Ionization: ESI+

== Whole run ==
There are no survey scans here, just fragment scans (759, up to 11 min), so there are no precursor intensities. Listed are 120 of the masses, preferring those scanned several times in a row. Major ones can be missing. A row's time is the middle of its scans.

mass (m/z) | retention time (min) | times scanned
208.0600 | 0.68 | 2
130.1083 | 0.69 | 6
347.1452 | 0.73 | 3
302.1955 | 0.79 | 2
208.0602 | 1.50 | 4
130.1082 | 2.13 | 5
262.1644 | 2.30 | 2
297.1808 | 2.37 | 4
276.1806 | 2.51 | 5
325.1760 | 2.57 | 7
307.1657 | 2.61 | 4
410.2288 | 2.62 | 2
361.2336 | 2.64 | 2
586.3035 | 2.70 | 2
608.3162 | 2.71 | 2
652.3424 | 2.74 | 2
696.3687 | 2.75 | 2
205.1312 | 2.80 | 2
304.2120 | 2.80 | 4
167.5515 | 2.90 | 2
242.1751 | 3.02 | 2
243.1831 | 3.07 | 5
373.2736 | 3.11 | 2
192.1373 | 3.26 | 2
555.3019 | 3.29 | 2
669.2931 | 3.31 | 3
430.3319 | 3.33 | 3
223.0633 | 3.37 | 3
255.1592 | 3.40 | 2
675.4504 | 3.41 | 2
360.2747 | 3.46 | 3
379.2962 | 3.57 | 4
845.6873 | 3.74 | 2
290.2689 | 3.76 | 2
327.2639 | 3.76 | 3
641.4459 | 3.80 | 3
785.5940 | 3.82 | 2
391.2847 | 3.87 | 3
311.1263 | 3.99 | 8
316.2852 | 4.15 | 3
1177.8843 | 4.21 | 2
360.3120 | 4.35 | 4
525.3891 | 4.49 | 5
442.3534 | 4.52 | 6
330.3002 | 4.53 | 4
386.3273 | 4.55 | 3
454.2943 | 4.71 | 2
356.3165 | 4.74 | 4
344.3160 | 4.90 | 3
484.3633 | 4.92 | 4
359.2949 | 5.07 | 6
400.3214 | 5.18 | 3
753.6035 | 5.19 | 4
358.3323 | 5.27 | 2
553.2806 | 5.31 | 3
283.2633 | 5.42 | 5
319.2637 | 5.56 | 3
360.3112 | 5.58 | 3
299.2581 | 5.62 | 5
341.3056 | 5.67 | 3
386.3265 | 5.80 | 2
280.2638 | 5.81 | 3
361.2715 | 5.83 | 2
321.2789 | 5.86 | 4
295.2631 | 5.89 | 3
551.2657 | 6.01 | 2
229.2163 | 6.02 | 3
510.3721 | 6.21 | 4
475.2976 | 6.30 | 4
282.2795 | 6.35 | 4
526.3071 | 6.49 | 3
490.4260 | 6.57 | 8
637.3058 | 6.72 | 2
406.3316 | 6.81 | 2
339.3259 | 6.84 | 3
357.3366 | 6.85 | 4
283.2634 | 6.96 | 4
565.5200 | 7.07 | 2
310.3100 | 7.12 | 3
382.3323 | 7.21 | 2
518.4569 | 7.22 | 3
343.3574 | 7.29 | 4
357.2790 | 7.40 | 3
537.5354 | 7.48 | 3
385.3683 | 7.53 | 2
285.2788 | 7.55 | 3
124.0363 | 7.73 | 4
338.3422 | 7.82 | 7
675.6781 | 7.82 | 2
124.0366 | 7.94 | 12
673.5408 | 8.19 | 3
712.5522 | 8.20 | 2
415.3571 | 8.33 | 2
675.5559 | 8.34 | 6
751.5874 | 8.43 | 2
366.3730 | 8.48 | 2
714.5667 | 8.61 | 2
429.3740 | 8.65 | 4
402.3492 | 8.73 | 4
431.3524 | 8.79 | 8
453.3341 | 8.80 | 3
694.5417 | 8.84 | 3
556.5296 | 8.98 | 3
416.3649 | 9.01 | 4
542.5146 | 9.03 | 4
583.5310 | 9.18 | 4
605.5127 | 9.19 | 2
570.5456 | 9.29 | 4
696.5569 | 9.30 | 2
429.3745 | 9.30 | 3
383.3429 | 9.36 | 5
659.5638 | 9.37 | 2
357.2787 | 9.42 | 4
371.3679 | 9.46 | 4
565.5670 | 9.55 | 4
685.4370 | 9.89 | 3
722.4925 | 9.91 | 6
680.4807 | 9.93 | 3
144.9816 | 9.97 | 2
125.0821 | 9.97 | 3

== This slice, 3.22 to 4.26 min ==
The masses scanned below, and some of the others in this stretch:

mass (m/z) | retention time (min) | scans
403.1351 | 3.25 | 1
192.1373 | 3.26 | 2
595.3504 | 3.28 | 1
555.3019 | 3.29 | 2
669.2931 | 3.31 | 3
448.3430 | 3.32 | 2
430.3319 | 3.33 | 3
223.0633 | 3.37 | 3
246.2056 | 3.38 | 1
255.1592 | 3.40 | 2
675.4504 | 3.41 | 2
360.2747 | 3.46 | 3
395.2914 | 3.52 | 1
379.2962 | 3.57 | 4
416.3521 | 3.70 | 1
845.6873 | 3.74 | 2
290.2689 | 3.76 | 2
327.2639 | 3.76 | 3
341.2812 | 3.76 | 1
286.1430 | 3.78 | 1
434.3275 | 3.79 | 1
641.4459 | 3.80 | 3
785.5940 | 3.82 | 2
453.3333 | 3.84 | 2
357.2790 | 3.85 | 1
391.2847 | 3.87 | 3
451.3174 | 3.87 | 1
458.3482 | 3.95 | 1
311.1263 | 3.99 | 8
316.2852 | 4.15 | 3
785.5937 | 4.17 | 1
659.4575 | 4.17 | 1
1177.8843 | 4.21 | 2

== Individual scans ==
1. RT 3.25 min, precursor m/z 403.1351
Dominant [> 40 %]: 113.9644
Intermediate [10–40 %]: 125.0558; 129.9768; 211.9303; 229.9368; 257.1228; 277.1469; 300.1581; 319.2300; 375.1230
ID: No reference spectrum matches. No formula scored well.

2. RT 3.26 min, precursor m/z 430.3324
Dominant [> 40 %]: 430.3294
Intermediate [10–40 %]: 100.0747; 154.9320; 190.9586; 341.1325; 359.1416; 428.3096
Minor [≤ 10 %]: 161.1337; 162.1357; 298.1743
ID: Best ion formula, uncertain: C27H44NO3+.

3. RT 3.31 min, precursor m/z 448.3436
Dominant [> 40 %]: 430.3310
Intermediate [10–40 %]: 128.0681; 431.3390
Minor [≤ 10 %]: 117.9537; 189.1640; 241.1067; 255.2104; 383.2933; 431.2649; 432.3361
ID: Best ion formula, uncertain: C27H46NO4+. A better scan would help confirm this. (p = 0.82).
Peak assignments: m/z 189.1640 C14H21+ | m/z 255.2104 C19H27+ | m/z 383.2933 C26H39O2+ | m/z 430.3310 C27H44NO3+ (H2O lost) | m/z 431.3390 C27H45NO3+•

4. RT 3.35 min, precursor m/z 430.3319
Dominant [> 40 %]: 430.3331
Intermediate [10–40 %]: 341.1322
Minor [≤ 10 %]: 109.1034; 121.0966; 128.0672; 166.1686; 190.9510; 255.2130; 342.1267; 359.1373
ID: The ion is C27H44NO3+.

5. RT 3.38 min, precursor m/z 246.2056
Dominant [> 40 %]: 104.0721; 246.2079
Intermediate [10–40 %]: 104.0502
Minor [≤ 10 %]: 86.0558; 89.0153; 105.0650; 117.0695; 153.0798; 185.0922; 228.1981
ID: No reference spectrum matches. No formula scored well.

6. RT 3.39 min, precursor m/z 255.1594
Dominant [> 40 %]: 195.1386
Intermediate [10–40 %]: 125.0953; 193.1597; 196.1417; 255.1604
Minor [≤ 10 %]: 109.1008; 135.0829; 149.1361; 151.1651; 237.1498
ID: Best ion formula, uncertain: C14H23O4+. (p = 0.82).
Peak assignments: m/z 109.1008 C8H13+ | m/z 125.0953 C8H13O+ | m/z 195.1386 C12H19O2+ (C2H4O2 lost) | m/z 255.1604 C14H23O4+ precursor

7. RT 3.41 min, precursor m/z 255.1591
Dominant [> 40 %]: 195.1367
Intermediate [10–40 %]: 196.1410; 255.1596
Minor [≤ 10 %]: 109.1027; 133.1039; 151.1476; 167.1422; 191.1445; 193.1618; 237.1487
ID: Best ion formula, uncertain: C14H23O4+. A better scan would help confirm this. (p = 0.81).
Peak assignments: m/z 151.1476 C11H19+ | m/z 195.1367 C12H19O2+ (C2H4O2 lost) | m/z 237.1487 C14H21O3+ (H2O lost) | m/z 255.1596 C14H23O4+ precursor

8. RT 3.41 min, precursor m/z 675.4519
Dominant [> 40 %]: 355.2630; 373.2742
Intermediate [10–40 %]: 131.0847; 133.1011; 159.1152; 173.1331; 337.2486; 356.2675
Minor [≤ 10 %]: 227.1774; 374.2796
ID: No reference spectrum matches. No formula scored well. Small ions: 173.1331 C13H17+, 133.1011 C10H13+, 131.0847 C10H11+.

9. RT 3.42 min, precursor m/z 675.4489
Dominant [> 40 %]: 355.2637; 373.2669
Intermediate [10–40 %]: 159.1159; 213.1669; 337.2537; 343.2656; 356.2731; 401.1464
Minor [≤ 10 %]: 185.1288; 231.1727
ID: Best ion formula, uncertain: C39H63O9+. (p = 0.62).
Candidates for C39H62O9 [M+H]+, with the chance of each: CC(CCC(=O)O)C1CCC2C3C(O)CC4CC(OC5OC6OC7(C)CCC8C(C)CCC(C5C)C68OO7)CCC4(C)C3CC(O)C12C, p=0.38 | CC(CCC(=O)O)C1CCC2C3C(O)C(O)C4CC(OC5OC6OC7(C)CCC8C(C)CCC(C5C)C68OO7)CCC4(C)C3CCC12C, p=0.03 | something else, p=0.59
Peak assignments: m/z 159.1159 C12H15+ | m/z 231.1727 C16H23O+ | m/z 337.2537 C24H33O+ | m/z 355.2637 C24H35O2+

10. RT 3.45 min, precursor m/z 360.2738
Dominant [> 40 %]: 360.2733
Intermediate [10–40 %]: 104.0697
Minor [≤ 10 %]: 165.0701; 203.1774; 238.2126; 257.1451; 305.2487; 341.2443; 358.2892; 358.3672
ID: Best ion formula, uncertain: C19H38NO5+. A better scan would help confirm this.

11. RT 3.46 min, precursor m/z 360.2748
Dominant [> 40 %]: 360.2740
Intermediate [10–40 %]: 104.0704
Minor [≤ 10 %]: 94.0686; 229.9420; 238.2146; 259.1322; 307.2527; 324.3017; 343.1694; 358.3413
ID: Best ion formula, uncertain: C19H38NO5+.

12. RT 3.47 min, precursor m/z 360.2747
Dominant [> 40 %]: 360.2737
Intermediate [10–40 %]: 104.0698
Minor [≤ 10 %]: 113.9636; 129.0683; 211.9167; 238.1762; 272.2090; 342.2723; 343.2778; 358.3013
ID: Best ion formula, uncertain: C19H38NO5+.

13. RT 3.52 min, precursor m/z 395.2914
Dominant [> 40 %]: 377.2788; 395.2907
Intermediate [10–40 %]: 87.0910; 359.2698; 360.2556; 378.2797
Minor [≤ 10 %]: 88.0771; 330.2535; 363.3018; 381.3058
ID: Best ion formula, uncertain: C22H39N2O4+. (p = 0.83).
Peak assignments: m/z 87.0910 C4H11N2+ | m/z 359.2698 C22H35N2O2+ (2 H2O lost) | m/z 377.2788 C22H37N2O3+ (H2O lost) | m/z 395.2907 C22H39N2O4+ precursor

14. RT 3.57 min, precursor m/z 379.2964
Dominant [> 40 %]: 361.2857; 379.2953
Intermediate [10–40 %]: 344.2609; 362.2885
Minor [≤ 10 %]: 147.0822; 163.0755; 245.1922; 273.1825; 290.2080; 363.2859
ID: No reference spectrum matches. Ranked ion formulas (unconfirmed): C22H39N2O3+ 0.77. If right, neutral C22H38N2O3, [M+H]+. Neutral losses: H2O to 361.2857.

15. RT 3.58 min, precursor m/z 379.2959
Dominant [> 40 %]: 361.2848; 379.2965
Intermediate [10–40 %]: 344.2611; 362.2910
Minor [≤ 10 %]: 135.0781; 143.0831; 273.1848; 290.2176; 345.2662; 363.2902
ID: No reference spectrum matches. Ranked ion formulas (unconfirmed): C22H39N2O3+ 0.87. If right, neutral C22H38N2O3, [M+H]+. Neutral losses: H2O to 361.2848.

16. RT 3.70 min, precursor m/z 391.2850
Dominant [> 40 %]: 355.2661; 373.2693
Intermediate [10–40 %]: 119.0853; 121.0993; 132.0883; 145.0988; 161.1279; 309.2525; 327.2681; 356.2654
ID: The ion is C24H39O4+.

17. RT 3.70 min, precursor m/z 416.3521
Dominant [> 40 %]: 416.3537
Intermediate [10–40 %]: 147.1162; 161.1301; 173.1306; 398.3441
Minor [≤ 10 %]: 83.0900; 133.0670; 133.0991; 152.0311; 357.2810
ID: Best ion formula, uncertain: C27H46NO2+.

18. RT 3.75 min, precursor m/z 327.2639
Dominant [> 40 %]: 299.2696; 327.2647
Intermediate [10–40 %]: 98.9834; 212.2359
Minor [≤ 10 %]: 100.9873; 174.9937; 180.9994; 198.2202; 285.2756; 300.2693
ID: Best ion formula, uncertain: C18H35N2O3+. (p = 0.61).
Peak assignments: m/z 212.2359 C14H30N+ | m/z 299.2696 C17H35N2O2+ (CO lost) | m/z 327.2647 C18H35N2O3+ precursor

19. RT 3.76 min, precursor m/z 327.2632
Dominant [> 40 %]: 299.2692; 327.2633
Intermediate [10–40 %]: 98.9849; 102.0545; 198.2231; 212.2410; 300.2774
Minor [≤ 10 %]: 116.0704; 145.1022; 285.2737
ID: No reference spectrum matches. No formula scored well. Small ions: 116.0704 C5H10NO2+, 102.0545 C4H8NO2+.

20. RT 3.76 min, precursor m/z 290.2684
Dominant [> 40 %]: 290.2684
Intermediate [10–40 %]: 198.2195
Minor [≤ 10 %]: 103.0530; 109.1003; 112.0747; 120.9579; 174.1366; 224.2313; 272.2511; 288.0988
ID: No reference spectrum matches. No formula scored well.

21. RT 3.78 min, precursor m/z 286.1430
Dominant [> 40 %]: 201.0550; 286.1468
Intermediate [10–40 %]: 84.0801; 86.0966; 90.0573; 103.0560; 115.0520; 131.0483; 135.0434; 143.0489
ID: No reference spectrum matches. No formula scored well. Small ions: 86.0966 C5H12N+, 84.0801 C5H10N+. Possible markers: 86.0966 (leucine or isoleucine immonium).

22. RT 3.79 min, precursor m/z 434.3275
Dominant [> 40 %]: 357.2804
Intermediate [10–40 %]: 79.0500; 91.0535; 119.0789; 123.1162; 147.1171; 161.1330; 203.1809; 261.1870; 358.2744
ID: Best ion formula, uncertain: C26H44NO4+.

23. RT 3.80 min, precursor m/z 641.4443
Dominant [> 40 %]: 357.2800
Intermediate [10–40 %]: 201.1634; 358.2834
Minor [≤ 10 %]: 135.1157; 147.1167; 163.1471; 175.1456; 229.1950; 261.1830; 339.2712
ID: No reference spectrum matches. No formula scored well. Small ions: 163.1471 C12H19+, 147.1167 C11H15+.

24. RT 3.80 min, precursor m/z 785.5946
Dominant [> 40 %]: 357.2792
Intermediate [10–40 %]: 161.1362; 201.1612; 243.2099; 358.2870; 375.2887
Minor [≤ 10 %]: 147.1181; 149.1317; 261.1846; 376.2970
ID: The ion is C48H81O8+. (p = 0.98). Class: Steroids and steroid derivatives.
Peak assignments: m/z 149.1317 C11H17+ | m/z 243.2099 C18H27+ | m/z 261.1846 C17H25O2+ | m/z 357.2792 C24H37O2+ | m/z 358.2870 C24H38O2+• | m/z 375.2887 C24H39O3+

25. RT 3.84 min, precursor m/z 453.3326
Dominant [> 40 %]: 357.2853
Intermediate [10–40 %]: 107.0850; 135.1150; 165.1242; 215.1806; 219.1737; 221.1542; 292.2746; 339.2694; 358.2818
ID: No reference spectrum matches. Ranked ion formulas (unconfirmed): C25H45N2O5+ 0.45. Small ions: 107.0850 C8H11+.

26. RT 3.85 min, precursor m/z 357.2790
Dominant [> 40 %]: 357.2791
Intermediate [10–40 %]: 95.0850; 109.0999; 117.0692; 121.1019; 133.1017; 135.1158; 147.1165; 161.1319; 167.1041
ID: The ion is C24H37O2+.

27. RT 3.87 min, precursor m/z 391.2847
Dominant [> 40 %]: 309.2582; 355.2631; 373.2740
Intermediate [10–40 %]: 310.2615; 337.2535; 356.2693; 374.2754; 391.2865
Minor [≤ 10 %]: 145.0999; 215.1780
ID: [M+H]+, C24H38O4, CC(CCC(=O)O)C1CCC2C3CCC4CC(O)CCC4(C)C3CC(=O)C12C, 12-Ketolithocholic acid [level 2] Stereochemistry is not determined. (Steroids and steroid derivatives).
Peak assignments: m/z 215.1780 C16H23+ | m/z 309.2582 C23H33+ | m/z 337.2535 C24H33O+ (3 H2O lost) | m/z 355.2631 C24H35O2+ (2 H2O lost) | m/z 373.2740 C24H37O3+ (H2O lost) | m/z 391.2865 C24H39O4+ precursor

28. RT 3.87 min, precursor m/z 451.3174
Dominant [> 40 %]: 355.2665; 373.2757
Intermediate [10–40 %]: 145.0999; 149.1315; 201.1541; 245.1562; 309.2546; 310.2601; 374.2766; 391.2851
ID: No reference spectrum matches. No formula scored well. Small ions: 149.1315 C11H17+.

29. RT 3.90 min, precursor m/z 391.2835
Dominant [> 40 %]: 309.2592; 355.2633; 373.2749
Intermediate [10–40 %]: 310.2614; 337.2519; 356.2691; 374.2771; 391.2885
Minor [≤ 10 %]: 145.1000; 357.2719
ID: The ion is C24H39O4+. A better scan would help confirm this. (p = 0.94).
Peak assignments: m/z 145.1000 C11H13+ | m/z 337.2519 C24H33O+ (3 H2O lost) | m/z 355.2633 C24H35O2+ (2 H2O lost) | m/z 373.2749 C24H37O3+ (H2O lost)

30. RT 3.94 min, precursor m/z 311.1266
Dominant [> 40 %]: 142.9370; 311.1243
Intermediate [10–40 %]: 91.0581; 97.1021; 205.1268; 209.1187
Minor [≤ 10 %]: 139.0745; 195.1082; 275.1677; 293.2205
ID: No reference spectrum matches. No formula scored well.

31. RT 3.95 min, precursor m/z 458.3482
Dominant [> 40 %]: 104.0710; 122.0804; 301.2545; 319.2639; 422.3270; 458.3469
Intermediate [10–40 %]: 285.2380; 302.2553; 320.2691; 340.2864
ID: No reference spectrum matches. No formula scored well. Neutral losses: 2 H2O to 422.3270. Small ions: 122.0804 C4H12NO3+, 104.0710 C4H10NO2+.

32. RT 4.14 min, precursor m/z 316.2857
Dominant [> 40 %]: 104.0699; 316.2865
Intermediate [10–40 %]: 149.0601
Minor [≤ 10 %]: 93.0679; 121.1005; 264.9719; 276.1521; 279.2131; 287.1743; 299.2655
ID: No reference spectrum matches. Ranked ion formulas (unconfirmed): C18H38NO3+ 0.19. Small ions: 104.0699 C4H10NO2+.

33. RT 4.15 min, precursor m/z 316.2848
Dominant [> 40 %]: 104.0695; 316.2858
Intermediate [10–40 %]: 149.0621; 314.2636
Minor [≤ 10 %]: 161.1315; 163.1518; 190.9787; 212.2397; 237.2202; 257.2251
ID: The ion is C18H38NO3+. (p = 0.92).
Peak assignments: m/z 104.0695 C4H10NO2+ | m/z 161.1315 C12H17+ | m/z 237.2202 C16H29O+ | m/z 316.2858 C18H38NO3+ precursor

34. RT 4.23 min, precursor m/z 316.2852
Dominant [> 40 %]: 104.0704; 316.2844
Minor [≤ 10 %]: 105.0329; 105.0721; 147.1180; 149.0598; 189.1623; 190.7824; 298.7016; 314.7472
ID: Best ion formula, uncertain: C18H38NO3+. (p = 0.86).
Peak assignments: m/z 104.0704 C4H10NO2+ | m/z 316.2844 C18H38NO3+ precursor

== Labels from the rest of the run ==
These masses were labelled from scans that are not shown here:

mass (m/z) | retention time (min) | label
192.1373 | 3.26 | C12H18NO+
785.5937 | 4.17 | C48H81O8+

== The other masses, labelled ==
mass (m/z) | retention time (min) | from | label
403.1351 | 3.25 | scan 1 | not assigned
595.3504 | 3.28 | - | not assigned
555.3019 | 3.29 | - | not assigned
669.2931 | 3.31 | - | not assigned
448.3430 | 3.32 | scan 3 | tentatively C27H46NO4+
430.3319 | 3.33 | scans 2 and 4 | tentatively C27H44NO3+
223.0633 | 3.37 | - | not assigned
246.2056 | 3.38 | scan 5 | not assigned
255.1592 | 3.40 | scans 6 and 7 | tentatively C14H23O4+
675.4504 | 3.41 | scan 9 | tentatively C39H63O9+
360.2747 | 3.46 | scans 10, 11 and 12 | tentatively C19H38NO5+
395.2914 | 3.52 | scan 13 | tentatively C22H39N2O4+
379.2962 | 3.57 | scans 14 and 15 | not assigned
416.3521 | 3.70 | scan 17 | tentatively C27H46NO2+
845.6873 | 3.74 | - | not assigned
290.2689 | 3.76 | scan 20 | not assigned
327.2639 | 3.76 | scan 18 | tentatively C18H35N2O3+
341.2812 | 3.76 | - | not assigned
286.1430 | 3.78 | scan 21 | not assigned
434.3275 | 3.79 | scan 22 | tentatively C26H44NO4+
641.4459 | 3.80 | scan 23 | not assigned
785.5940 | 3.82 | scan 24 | C48H81O8+
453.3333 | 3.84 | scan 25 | not assigned
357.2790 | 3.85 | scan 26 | probably C24H37O2+
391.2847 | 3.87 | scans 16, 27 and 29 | putatively 12-Ketolithocholic acid, C24H38O4 [M+H]+
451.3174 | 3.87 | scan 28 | not assigned
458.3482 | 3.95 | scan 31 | not assigned
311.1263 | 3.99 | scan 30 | not assigned
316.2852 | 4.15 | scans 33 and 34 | C18H38NO3+
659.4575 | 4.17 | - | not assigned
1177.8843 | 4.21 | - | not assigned